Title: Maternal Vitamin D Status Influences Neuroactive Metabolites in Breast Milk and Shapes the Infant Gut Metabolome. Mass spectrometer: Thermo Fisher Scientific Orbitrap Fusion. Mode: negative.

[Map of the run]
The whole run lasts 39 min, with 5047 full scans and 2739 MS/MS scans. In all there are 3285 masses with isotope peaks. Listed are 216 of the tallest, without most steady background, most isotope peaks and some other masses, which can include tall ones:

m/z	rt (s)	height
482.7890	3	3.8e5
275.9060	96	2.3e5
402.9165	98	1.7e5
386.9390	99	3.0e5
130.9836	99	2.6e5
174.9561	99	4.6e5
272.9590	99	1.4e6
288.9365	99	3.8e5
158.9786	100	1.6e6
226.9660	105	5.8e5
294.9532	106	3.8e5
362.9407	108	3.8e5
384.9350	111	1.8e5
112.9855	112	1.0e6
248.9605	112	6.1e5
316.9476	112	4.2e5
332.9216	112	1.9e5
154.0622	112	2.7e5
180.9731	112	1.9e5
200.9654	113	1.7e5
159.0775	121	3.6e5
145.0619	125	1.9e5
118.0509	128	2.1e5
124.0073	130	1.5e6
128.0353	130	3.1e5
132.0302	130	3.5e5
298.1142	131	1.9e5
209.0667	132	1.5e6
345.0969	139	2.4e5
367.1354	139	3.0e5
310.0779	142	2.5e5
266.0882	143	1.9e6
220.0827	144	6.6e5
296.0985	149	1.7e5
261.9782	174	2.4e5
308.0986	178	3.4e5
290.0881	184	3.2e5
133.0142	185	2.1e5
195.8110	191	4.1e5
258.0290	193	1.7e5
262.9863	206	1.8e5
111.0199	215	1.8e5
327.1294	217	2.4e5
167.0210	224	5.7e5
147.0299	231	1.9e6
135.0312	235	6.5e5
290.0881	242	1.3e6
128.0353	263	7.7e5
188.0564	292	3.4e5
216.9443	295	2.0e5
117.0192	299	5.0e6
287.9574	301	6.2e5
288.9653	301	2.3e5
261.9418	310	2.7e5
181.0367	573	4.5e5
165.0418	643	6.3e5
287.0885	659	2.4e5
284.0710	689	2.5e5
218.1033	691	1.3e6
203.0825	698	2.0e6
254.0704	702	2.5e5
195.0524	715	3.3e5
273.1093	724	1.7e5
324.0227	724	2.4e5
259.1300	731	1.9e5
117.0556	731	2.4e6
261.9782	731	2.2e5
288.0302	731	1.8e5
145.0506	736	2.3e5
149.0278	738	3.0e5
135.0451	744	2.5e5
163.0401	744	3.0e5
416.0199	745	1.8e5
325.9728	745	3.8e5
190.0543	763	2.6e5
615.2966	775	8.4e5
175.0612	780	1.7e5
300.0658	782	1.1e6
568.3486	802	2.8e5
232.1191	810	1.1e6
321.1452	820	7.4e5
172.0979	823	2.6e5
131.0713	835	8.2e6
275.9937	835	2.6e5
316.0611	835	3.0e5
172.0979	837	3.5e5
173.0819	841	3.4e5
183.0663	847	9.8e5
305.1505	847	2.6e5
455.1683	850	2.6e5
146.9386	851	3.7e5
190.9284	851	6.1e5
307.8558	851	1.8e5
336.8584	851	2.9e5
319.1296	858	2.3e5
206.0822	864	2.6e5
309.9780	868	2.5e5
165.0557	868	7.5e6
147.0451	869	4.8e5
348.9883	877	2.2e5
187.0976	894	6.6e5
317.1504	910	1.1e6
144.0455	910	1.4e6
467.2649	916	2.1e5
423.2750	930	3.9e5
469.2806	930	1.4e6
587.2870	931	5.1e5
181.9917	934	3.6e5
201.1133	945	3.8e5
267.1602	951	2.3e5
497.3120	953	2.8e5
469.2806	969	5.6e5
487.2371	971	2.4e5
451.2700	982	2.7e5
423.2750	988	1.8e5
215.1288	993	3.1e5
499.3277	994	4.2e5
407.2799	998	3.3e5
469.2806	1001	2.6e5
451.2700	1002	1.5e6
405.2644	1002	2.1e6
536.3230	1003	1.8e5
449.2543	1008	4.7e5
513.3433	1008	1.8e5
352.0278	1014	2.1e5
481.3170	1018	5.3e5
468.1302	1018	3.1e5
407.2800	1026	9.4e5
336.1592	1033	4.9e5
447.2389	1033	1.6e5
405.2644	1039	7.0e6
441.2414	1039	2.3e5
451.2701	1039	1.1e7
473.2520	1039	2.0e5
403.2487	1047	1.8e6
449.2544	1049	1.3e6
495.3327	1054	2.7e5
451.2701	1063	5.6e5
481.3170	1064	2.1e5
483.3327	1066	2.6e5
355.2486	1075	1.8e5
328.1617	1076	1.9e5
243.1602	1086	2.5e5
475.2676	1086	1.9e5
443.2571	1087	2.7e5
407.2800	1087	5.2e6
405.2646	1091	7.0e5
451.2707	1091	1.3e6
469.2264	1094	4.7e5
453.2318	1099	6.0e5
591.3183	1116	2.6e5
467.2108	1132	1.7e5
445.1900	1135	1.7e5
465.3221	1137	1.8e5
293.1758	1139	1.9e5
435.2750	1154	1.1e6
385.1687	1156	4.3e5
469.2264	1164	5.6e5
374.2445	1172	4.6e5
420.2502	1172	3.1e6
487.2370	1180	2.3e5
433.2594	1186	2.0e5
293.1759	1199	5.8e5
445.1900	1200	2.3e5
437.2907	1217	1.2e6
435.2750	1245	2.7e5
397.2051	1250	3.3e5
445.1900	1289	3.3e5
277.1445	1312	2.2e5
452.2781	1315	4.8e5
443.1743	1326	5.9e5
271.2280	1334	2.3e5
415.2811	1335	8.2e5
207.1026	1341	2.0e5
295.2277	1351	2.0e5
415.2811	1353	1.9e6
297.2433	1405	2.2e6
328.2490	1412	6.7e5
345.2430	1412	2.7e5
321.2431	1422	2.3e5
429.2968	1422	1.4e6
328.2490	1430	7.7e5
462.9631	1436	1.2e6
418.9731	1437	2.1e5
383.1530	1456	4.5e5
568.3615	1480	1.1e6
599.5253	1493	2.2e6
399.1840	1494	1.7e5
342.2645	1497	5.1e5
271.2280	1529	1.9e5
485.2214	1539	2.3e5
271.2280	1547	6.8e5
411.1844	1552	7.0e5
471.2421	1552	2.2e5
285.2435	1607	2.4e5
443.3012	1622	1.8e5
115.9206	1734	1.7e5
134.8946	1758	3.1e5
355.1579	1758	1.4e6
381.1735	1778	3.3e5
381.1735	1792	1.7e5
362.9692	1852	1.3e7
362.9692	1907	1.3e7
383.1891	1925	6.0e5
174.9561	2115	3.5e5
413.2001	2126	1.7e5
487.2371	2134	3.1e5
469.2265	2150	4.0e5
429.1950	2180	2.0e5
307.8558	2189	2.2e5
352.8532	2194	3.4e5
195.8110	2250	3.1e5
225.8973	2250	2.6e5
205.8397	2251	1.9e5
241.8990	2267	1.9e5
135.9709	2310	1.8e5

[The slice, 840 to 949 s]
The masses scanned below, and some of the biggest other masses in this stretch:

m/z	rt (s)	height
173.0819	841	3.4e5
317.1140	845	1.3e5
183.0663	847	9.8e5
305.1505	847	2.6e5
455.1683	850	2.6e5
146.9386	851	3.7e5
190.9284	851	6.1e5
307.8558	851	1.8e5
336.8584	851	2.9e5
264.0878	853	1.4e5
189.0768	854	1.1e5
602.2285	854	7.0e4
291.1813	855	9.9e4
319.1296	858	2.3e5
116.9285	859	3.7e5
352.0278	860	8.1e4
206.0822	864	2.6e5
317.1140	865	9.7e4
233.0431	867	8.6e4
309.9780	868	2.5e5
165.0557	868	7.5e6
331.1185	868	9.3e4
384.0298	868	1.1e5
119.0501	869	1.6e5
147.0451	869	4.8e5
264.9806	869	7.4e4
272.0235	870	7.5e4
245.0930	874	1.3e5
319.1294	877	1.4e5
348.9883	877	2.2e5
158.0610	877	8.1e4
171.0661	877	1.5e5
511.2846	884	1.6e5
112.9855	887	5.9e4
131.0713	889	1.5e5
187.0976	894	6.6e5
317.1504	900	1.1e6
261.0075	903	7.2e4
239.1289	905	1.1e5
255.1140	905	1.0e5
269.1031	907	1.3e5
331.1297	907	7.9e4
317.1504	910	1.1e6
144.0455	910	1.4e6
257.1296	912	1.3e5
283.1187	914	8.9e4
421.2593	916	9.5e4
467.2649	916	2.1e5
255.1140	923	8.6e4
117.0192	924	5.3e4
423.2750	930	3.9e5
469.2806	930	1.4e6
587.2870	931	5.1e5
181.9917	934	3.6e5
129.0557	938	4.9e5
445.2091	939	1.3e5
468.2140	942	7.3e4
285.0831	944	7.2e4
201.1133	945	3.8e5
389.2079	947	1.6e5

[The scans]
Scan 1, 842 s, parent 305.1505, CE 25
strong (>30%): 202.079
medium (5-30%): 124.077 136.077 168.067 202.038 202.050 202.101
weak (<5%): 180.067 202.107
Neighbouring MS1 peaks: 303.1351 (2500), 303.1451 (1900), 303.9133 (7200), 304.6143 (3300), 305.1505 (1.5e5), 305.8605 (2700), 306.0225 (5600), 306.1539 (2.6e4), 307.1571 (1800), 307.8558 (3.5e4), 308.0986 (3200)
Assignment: Tentative composition C16H21N2O4-. This spectrum alone may not be enough to confirm it. Much of the strong signal is not assigned to this ion.

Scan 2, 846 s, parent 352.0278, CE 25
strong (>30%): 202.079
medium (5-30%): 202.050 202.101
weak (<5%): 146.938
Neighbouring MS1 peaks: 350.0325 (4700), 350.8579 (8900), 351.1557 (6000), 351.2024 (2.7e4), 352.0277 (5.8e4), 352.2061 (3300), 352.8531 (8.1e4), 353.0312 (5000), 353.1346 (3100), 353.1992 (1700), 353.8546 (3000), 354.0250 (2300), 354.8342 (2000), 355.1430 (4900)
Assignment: Formula candidates: C18H10NO5S- 0.27.

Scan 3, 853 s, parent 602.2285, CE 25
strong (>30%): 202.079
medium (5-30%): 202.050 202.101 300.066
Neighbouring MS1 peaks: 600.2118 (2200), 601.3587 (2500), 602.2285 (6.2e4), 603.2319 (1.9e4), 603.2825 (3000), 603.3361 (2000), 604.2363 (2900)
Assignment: Formula candidates: C34H34F2N3O3S- 0.48; C31H35F3N3O4S- 0.43.

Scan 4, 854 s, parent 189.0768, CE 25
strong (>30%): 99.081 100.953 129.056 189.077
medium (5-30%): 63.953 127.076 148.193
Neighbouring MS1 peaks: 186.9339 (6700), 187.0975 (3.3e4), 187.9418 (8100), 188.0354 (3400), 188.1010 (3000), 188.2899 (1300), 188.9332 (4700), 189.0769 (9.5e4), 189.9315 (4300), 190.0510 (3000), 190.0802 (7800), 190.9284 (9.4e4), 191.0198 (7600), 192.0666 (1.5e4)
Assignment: Ion formula C8H13O5-; adduct and structure open.
Peaks:
m/z 99.081 C6H11O- (C2H2O4 lost)
m/z 127.076 C7H11O2- (CH2O3 lost)
m/z 129.056 C6H9O3- (C2H4O2 lost)
m/z 189.077 C8H13O5- (precursor)

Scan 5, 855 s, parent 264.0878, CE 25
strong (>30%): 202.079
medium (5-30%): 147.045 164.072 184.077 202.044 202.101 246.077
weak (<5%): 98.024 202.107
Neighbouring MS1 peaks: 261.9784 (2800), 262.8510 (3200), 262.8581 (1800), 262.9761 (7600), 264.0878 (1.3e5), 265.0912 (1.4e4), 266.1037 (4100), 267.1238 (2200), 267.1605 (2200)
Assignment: Likely formula C13H15NO5 ([M-H]-, ion C13H14NO5-). Much of the strong signal is not assigned to this ion.

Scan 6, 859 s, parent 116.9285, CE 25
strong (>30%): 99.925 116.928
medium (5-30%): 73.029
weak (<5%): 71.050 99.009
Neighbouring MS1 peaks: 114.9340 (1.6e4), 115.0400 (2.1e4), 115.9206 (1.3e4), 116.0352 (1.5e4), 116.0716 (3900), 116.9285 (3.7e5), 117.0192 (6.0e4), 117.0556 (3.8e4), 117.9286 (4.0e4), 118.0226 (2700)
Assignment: Unknown.

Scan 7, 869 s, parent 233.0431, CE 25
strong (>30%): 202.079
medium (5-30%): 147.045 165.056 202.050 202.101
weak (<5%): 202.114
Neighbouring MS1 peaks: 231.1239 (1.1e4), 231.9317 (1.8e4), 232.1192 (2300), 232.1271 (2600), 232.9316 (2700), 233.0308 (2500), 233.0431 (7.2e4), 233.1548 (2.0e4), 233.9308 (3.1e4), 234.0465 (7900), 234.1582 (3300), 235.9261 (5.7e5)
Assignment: Ion formula C10H10NaO5-; adduct and structure open. Another ion of the same compound would help confirm this. Much of the strong signal is not assigned to this ion.

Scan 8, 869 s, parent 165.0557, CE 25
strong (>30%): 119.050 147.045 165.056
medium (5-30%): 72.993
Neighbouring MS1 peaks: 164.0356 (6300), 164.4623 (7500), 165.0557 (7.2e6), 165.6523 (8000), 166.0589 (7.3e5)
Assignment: Ion formula C9H9O3-; adduct and structure open.
Peaks:
m/z 72.993 C2HO3- (C7H8 lost)
m/z 119.050 C8H7O- (CH2O2 lost)
m/z 147.045 C9H7O2- (H2O lost)
m/z 165.056 C9H9O3- (precursor)

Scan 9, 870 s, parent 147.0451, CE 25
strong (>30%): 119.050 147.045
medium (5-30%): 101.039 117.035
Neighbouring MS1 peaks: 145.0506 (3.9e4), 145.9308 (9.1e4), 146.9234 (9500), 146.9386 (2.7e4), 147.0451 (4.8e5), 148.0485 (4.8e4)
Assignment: Appears at about the same time as scan 8, which has this ion among its fragments, so it may be a piece broken off in the ion source. Going by this scan only: Ion formula C9H7O2-; adduct and structure open.
Peaks:
m/z 101.039 C8H5- (CH2O2 lost)
m/z 117.035 C8H5O- (CH2O lost)
m/z 119.050 C8H7O- (CO lost)
m/z 147.045 C9H7O2- (precursor)

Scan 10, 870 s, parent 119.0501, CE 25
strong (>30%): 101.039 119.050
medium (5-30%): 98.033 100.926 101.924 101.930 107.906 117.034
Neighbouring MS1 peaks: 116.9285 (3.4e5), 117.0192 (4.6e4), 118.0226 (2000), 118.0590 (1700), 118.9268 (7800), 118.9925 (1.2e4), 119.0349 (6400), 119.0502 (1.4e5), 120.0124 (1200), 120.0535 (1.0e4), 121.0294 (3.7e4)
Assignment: Elutes with scan 8, whose fragments include this mass, so it may be a piece broken off in the ion source. From this scan alone: Likely formula C8H8O ([M-H]-, ion C8H7O-).

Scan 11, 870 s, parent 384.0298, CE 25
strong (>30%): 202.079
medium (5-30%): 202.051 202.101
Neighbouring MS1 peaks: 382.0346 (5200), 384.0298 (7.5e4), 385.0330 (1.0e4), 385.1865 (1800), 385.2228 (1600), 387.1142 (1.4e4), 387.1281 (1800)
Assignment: Not annotated.

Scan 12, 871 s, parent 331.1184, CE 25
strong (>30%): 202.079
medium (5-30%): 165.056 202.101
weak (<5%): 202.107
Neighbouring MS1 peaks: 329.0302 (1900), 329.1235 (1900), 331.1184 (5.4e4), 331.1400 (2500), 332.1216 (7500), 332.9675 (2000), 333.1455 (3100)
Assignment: Likely 3-phenyllactic acid, O=C(O)C(O)Cc1ccccc1 (C9H10O3, [2M-H]-). Another ion of the same compound would help confirm this.
Peaks:
m/z 165.056 C9H9O3-

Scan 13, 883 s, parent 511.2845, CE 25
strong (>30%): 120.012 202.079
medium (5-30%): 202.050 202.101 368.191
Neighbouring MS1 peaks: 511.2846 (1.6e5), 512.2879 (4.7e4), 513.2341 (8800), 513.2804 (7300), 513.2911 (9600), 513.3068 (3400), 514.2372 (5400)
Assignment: Formula candidates: C26H43N2O6S- 0.52. The first would be C26H44N2O6S as [M-H]-. Under C26H43N2O6S-: fragments: 368.191 C19H30NO4S-, 202.050 C11H8NO3-, 120.012 C3H6NO2S-.

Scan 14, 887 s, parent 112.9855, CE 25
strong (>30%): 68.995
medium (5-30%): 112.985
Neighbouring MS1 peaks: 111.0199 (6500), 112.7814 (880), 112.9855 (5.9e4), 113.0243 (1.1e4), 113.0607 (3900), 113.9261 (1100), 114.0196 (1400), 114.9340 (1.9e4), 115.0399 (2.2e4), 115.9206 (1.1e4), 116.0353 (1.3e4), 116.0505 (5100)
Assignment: Likely formula C2HF3O2 ([M-H]-, ion C2F3O2-). Likely class: Carboxylic acids and derivatives.
Peaks:
m/z 68.995 CF3- (CO2 lost)
m/z 112.985 C2F3O2- (precursor)
Candidates for C2HF3O2 [M-H]-, with the chance of each:
Trifluoroacetic acid, O=C(O)C(F)(F)F, p=0.50
2,2-difluoro-2-hydroxyacetyl fluoride, O=C(F)C(O)(F)F, p=0.10
difluoromethyl carbonofluoridate, O=C(F)OC(F)F, p=0.05
not listed, p=0.35

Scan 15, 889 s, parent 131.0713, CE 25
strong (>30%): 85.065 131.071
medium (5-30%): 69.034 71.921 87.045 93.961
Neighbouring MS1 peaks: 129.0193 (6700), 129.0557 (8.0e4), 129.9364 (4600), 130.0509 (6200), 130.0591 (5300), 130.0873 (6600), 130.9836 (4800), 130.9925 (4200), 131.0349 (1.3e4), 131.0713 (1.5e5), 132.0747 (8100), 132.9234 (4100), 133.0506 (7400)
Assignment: Ion formula C6H11O3-; adduct and structure open.
Peaks:
m/z 69.034 C4H5O- (C2H6O2 lost)
m/z 85.065 C5H9O- (CH2O2 lost)
m/z 87.045 C4H7O2- (C2H4O lost)
m/z 131.071 C6H11O3- (precursor)

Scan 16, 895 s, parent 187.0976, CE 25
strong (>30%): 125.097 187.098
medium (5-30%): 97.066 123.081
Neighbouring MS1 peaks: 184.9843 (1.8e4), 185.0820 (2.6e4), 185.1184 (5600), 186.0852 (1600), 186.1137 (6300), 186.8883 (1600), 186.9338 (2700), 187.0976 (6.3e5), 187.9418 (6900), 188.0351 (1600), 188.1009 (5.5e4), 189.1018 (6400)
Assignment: [M-H]- of Azelaic acid (C9H16O4); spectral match. O=C(O)CCCCCCCC(=O)O.
Peaks:
m/z 97.066 C6H9O- (C3H6O3 lost)
m/z 123.081 C8H11O- (CH2O2 + H2O lost)
m/z 125.097 C8H13O- (CH2O3 lost)
m/z 187.098 C9H15O4- (precursor)

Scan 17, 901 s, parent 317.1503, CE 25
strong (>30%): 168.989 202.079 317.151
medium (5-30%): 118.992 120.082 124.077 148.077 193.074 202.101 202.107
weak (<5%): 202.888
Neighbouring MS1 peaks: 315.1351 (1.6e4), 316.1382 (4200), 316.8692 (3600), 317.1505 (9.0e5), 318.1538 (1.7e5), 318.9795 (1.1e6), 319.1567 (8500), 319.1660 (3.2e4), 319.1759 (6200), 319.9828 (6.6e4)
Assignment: Not annotated.

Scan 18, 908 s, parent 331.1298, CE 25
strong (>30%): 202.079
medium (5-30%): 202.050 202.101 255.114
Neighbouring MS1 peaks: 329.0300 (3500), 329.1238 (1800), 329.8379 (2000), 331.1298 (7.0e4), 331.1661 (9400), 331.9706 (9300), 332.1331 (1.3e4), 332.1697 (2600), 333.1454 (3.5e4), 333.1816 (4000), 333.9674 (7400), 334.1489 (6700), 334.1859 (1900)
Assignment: Best formula C17H20N2O5 as [M-H]-; not identified further.
Peaks:
m/z 202.050 C11H8NO3-
m/z 255.114 C15H15N2O2- (C2H4O3 lost)

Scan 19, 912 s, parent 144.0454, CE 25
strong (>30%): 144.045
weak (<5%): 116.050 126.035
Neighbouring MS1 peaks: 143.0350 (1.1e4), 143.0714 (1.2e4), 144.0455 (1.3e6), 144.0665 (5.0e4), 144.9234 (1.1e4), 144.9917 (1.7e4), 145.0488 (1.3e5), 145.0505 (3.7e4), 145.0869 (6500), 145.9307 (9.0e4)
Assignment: Likely formula C9H7NO ([M-H]-, ion C9H6NO-).
Peaks:
m/z 116.050 C8H6N- (CO lost)
m/z 144.045 C9H6NO- (precursor)
Candidates for C9H7NO [M-H]-, with the chance of each:
Indole-3-carboxaldehyde, O=Cc1c[nH]c2ccccc12, p=0.16
Benzoylacetonitrile, N#CCC(=O)c1ccccc1, p=0.08
not listed, p=0.76

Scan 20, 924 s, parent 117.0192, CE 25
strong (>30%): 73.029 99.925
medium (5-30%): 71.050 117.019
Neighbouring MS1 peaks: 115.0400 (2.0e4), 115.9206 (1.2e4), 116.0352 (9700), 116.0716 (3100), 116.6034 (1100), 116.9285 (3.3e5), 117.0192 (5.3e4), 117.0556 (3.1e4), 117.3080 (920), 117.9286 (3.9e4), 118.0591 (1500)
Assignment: Likely formula C4H6O4 ([M-H]-, ion C4H5O4-). The spectrum may be mixed.

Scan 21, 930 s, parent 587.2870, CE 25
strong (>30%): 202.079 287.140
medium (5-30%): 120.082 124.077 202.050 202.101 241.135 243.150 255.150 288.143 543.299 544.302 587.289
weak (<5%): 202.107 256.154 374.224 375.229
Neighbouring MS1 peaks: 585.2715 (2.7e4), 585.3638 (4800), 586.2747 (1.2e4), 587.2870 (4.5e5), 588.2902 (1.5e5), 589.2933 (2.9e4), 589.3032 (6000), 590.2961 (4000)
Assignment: Tentative composition C33H39N4O6-. This spectrum alone may not be enough to confirm it.
Peaks:
m/z 120.082 C8H10N-
m/z 124.077 C7H10NO-
m/z 202.050 C11H8NO3-
m/z 241.135 C15H17N2O-
m/z 243.150 C15H19N2O-
m/z 255.150 C16H19N2O-
m/z 287.140 C16H19N2O3-
m/z 375.229 C21H31N2O4-
m/z 543.299 C32H39N4O4- (CO2 lost)
m/z 587.289 C33H39N4O6- (precursor)
Candidates for C33H40N4O6 [M-H]-, with the chance of each:
C=CC1=C(C)C(CC2=NC(=Cc3[nH]c(CC4NC(=O)C(C)=C4CC)c(C)c3CCC(=O)O)C(CCC(=O)O)=C2C)NC1=O, p=0.18
C=CC1=C(C)C(=O)NC1Cc1[nH]c(Cc2[nH]c3c(c2C)C(=O)CC3=C2NC(C(=O)O)C(C)C2CCC(=O)O)c(CC)c1C, p=0.04
not listed, p=0.78

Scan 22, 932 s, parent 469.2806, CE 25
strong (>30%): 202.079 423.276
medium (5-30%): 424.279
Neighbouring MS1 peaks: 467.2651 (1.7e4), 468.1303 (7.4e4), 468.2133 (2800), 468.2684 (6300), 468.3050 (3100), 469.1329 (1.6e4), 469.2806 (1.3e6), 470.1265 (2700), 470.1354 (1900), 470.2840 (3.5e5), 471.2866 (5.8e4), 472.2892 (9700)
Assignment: Ion formula C25H41O8-; adduct and structure open.
Peaks:
m/z 423.276 C24H39O6- (CH2O2 lost)

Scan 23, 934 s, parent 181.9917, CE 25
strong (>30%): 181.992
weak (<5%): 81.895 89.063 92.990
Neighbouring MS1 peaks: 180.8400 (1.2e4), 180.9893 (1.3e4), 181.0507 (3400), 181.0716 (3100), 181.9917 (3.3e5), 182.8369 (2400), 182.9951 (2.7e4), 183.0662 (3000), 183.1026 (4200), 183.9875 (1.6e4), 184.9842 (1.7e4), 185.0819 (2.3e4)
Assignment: Tentative composition C7H4NO3S-.

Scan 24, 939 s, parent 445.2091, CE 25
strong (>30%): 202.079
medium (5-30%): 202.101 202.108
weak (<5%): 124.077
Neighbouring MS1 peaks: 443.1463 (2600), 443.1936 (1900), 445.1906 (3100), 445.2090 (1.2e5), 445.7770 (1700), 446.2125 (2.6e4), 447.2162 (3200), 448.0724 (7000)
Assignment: Formula candidates: C22H29N4O6- 0.82. The first would be C22H30N4O6 as [M-H]-.

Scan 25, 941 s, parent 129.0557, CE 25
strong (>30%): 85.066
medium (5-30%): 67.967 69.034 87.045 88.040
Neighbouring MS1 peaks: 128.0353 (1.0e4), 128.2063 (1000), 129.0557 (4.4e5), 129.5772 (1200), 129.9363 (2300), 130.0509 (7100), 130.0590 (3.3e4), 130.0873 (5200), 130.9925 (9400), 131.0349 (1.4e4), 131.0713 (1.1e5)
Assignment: Likely formula C6H10O3 ([M-H]-, ion C6H9O3-).
Peaks:
m/z 69.034 C4H5O- (C2H4O2 lost)
m/z 85.066 C5H9O- (CO2 lost)
m/z 87.045 C4H7O2- (C2H2O lost)
Candidates for C6H10O3 [M-H]-, with the chance of each:
3-Oxohexanoic acid, CCCC(=O)CC(=O)O, p=0.28
2-ethyl-3-hydroxybut-3-enoic acid, C=C(O)C(CC)C(=O)O, p=0.09
not listed, p=0.63

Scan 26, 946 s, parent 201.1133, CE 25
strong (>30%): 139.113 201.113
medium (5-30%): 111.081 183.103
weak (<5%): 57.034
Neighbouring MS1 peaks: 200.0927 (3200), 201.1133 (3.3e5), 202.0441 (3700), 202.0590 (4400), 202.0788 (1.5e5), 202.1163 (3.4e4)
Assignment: Likely formula C10H18O4 ([M-H]-, ion C10H17O4-).
Peaks:
m/z 57.034 C3H5O-
m/z 111.081 C7H11O- (C3H6O3 lost)
m/z 139.113 C9H15O- (CH2O3 lost)
m/z 183.103 C10H15O3- (H2O lost)
m/z 201.113 C10H17O4- (precursor)
Candidates for C10H18O4 [M-H]-, with the chance of each:
Sebacic acid, O=C(O)CCCCCCCCC(=O)O, p=0.15
not listed, p=0.85

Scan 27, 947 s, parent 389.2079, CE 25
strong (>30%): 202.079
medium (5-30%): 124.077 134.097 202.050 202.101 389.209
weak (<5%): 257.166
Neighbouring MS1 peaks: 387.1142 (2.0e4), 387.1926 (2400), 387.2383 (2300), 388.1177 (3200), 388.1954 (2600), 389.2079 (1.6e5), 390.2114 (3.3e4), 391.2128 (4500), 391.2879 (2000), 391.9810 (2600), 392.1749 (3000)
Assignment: Unassigned.

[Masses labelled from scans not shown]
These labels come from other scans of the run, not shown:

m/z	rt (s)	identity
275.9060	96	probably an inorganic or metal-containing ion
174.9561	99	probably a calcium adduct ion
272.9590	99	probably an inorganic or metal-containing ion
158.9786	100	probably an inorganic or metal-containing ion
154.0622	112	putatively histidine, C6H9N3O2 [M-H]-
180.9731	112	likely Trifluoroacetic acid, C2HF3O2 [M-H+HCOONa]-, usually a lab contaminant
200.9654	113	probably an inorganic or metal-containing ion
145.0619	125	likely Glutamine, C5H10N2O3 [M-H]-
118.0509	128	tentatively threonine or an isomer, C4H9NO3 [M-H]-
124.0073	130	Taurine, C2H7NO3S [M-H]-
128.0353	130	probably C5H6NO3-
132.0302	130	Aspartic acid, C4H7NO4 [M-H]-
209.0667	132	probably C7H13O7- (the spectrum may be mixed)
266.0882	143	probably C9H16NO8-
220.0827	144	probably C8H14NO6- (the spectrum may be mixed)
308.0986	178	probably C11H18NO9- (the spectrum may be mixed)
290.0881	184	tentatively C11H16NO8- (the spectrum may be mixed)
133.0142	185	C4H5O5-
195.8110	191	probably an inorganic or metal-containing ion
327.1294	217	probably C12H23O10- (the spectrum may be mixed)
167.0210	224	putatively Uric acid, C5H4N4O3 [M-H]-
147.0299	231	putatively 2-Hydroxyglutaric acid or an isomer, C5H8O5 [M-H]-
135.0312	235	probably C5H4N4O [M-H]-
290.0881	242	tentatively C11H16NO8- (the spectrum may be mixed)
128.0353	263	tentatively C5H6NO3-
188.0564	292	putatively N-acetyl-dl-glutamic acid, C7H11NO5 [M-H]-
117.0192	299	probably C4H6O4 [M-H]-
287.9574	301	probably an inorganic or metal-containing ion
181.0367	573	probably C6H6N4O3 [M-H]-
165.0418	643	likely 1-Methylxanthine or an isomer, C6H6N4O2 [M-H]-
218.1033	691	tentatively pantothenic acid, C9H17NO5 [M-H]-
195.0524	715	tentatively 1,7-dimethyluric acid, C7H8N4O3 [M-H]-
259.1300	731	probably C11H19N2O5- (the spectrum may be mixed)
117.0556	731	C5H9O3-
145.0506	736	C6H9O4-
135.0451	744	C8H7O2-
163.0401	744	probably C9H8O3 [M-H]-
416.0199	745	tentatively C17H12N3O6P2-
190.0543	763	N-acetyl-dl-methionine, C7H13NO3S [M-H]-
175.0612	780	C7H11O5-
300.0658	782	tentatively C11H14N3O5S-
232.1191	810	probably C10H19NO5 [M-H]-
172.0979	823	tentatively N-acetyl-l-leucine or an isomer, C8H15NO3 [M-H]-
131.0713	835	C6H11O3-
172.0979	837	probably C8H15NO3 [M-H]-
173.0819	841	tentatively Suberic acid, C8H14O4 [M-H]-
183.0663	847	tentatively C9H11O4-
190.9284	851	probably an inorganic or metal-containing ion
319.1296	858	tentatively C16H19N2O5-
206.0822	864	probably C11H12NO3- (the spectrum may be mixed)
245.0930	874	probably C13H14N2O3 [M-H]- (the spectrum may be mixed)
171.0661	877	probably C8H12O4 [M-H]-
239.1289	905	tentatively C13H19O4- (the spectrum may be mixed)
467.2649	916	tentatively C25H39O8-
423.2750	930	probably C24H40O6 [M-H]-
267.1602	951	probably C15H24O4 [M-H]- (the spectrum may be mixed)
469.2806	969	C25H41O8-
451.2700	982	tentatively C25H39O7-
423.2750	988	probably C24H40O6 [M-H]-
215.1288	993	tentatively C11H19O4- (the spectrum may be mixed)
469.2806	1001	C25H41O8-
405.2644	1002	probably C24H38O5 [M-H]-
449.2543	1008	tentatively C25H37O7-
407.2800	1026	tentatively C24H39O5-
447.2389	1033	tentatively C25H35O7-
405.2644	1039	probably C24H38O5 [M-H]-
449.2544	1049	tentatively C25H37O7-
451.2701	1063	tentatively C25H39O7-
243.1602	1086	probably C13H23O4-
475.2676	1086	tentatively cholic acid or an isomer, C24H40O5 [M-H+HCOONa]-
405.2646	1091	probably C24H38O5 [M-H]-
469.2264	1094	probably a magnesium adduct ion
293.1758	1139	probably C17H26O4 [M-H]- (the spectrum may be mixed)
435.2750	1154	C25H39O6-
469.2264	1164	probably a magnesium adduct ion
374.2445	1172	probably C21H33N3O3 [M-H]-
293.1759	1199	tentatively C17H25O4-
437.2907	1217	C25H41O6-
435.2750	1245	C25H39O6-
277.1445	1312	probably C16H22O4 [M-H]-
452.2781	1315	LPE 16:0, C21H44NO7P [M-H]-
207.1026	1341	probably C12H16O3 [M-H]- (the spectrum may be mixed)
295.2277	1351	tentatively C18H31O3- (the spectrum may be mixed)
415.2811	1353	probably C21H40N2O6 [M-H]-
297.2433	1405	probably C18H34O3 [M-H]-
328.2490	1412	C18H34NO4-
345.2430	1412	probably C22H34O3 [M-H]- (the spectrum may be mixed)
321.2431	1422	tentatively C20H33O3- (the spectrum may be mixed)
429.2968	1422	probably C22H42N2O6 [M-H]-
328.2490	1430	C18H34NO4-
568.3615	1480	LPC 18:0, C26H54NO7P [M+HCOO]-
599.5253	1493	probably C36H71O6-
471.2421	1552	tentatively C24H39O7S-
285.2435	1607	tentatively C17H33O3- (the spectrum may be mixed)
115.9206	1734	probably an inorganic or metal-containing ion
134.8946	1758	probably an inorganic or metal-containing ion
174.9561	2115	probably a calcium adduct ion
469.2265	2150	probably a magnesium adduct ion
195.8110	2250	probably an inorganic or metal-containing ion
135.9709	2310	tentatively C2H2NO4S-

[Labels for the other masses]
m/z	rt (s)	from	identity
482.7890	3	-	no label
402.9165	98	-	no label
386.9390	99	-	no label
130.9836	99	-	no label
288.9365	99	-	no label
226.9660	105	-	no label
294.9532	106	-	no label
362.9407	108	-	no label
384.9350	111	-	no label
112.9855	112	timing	probably [M-H]- of the molecule that gives 180.9731 (likely Trifluoroacetic acid), usually a lab contaminant
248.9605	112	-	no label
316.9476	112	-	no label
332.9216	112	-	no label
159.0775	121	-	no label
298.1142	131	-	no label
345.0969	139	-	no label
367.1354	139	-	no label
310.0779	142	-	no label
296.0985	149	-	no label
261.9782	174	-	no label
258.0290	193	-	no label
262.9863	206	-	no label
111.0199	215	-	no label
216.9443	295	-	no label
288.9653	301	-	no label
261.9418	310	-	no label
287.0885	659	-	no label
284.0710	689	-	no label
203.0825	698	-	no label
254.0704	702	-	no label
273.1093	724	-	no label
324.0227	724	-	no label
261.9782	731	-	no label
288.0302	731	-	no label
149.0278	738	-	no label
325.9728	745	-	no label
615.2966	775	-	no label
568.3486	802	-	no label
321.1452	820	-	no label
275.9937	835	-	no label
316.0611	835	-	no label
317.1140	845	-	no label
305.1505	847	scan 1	tentatively C16H21N2O4- (the spectrum may be mixed)
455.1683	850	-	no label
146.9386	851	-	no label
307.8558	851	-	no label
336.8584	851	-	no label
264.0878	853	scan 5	probably C13H15NO5 [M-H]- (the spectrum may be mixed)
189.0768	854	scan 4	C8H13O5-
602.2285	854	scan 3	no label
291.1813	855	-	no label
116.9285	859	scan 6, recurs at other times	no label (perhaps background, or a peak's tail)
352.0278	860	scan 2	no label
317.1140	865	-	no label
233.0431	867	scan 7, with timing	probably [M-H+HCOONa]- of the molecule that gives 331.1185 (likely 3-phenyllactic acid)
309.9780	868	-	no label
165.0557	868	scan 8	C9H9O3-
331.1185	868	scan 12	likely 3-phenyllactic acid, C9H10O3 [2M-H]-
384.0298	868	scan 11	no label
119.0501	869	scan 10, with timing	C8H7O-, probably an in-source fragment of the molecule that gives 165.0557 (C9H9O3-)
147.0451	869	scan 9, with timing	C9H7O2-, probably an in-source fragment of the molecule that gives 165.0557 (C9H9O3-)
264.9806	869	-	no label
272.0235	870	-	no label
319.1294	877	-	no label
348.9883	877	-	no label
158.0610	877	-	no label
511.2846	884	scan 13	no label
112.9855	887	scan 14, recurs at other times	probably C2HF3O2 [M-H]- (perhaps background, or a peak's tail)
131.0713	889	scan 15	C6H11O3-
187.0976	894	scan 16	putatively Azelaic acid, C9H16O4 [M-H]-
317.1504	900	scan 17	no label
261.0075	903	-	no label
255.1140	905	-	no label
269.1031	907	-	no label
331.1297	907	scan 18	probably C17H20N2O5 [M-H]-
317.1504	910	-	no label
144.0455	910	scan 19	probably C9H7NO [M-H]-
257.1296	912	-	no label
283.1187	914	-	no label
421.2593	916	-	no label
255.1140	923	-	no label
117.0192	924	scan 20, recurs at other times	probably C4H6O4 [M-H]- (the spectrum may be mixed) (perhaps background, or a peak's tail)
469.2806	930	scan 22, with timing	probably [M+HCOO]- of the molecule that gives 423.2750 (C24H40O6)
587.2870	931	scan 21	tentatively C33H39N4O6-
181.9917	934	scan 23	tentatively C7H4NO3S-
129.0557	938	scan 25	probably C6H10O3 [M-H]-
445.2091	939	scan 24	no label
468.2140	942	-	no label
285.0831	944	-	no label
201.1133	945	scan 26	probably C10H18O4 [M-H]-
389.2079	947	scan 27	no label
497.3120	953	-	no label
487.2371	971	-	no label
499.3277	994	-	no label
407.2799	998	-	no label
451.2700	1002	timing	probably [M+HCOO]- of the molecule that gives 405.2644 (C24H38O5)
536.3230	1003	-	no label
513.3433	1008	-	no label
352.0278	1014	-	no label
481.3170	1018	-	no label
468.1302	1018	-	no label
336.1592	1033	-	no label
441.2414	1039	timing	probably [M+Cl]- of the molecule that gives 405.2644 (C24H38O5)
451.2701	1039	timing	probably [M+HCOO]- of the molecule that gives 405.2644 (C24H38O5)
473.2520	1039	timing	probably [M-H+HCOONa]- of the molecule that gives 405.2644 (C24H38O5)
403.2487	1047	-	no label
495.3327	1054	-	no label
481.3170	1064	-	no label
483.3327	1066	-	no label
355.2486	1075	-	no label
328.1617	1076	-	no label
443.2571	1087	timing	probably [M+Cl]- of the molecule that gives 475.2676 (tentatively cholic acid or an isomer)
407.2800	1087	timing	probably [M-H]- of the molecule that gives 475.2676 (tentatively cholic acid or an isomer)
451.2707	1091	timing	probably [M+HCOO]- of the molecule that gives 405.2646 (C24H38O5)
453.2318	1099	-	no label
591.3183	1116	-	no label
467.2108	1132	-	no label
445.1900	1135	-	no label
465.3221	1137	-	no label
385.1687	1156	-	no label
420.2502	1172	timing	probably [M+HCOO]- of the molecule that gives 374.2445 (C21H33N3O3)
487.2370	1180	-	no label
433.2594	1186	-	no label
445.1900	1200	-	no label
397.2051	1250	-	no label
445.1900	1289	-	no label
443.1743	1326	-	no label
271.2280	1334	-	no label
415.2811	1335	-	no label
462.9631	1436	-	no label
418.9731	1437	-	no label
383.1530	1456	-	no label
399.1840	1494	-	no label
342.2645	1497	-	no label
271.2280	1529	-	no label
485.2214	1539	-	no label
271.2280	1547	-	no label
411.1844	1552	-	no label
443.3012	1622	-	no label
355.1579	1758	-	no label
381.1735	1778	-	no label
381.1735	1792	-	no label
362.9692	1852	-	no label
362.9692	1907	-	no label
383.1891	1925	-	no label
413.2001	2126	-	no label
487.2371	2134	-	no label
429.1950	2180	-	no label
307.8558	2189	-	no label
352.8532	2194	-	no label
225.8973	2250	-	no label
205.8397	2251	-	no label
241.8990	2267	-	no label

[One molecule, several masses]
- At 112 s, 2 masses probably come from one molecule, likely Trifluoroacetic acid (C2HF3O2), usually a lab contaminant: 180.9731 [M-H+HCOONa]- and 112.9855 [M-H]-.
- At 868 s, 2 masses probably come from one molecule, likely 3-phenyllactic acid (C9H10O3): 331.1185 [2M-H]- and 233.0431 [M-H+HCOONa]-.
- At 930 s, 2 masses probably come from one molecule, C24H40O6: 423.2750 [M-H]- and 469.2806 [M+HCOO]-.
- At 1002 s, 2 masses probably come from one molecule, C24H38O5: 405.2644 [M-H]- and 451.2700 [M+HCOO]-.
- At 1039 s, 4 masses probably come from one molecule, C24H38O5: 405.2644 [M-H]-, 451.2701 [M+HCOO]-, 441.2414 [M+Cl]- and 473.2520 [M-H+HCOONa]-.
- At 1086 s, 3 masses probably come from one molecule, tentatively cholic acid or an isomer (C24H40O5): 475.2676 [M-H+HCOONa]-, 407.2800 [M-H]- and 443.2571 [M+Cl]-.
- At 1091 s, 2 masses probably come from one molecule, C24H38O5: 405.2646 [M-H]- and 451.2707 [M+HCOO]-.
- At 1172 s, 2 masses probably come from one molecule, C21H33N3O3: 374.2445 [M-H]- and 420.2502 [M+HCOO]-.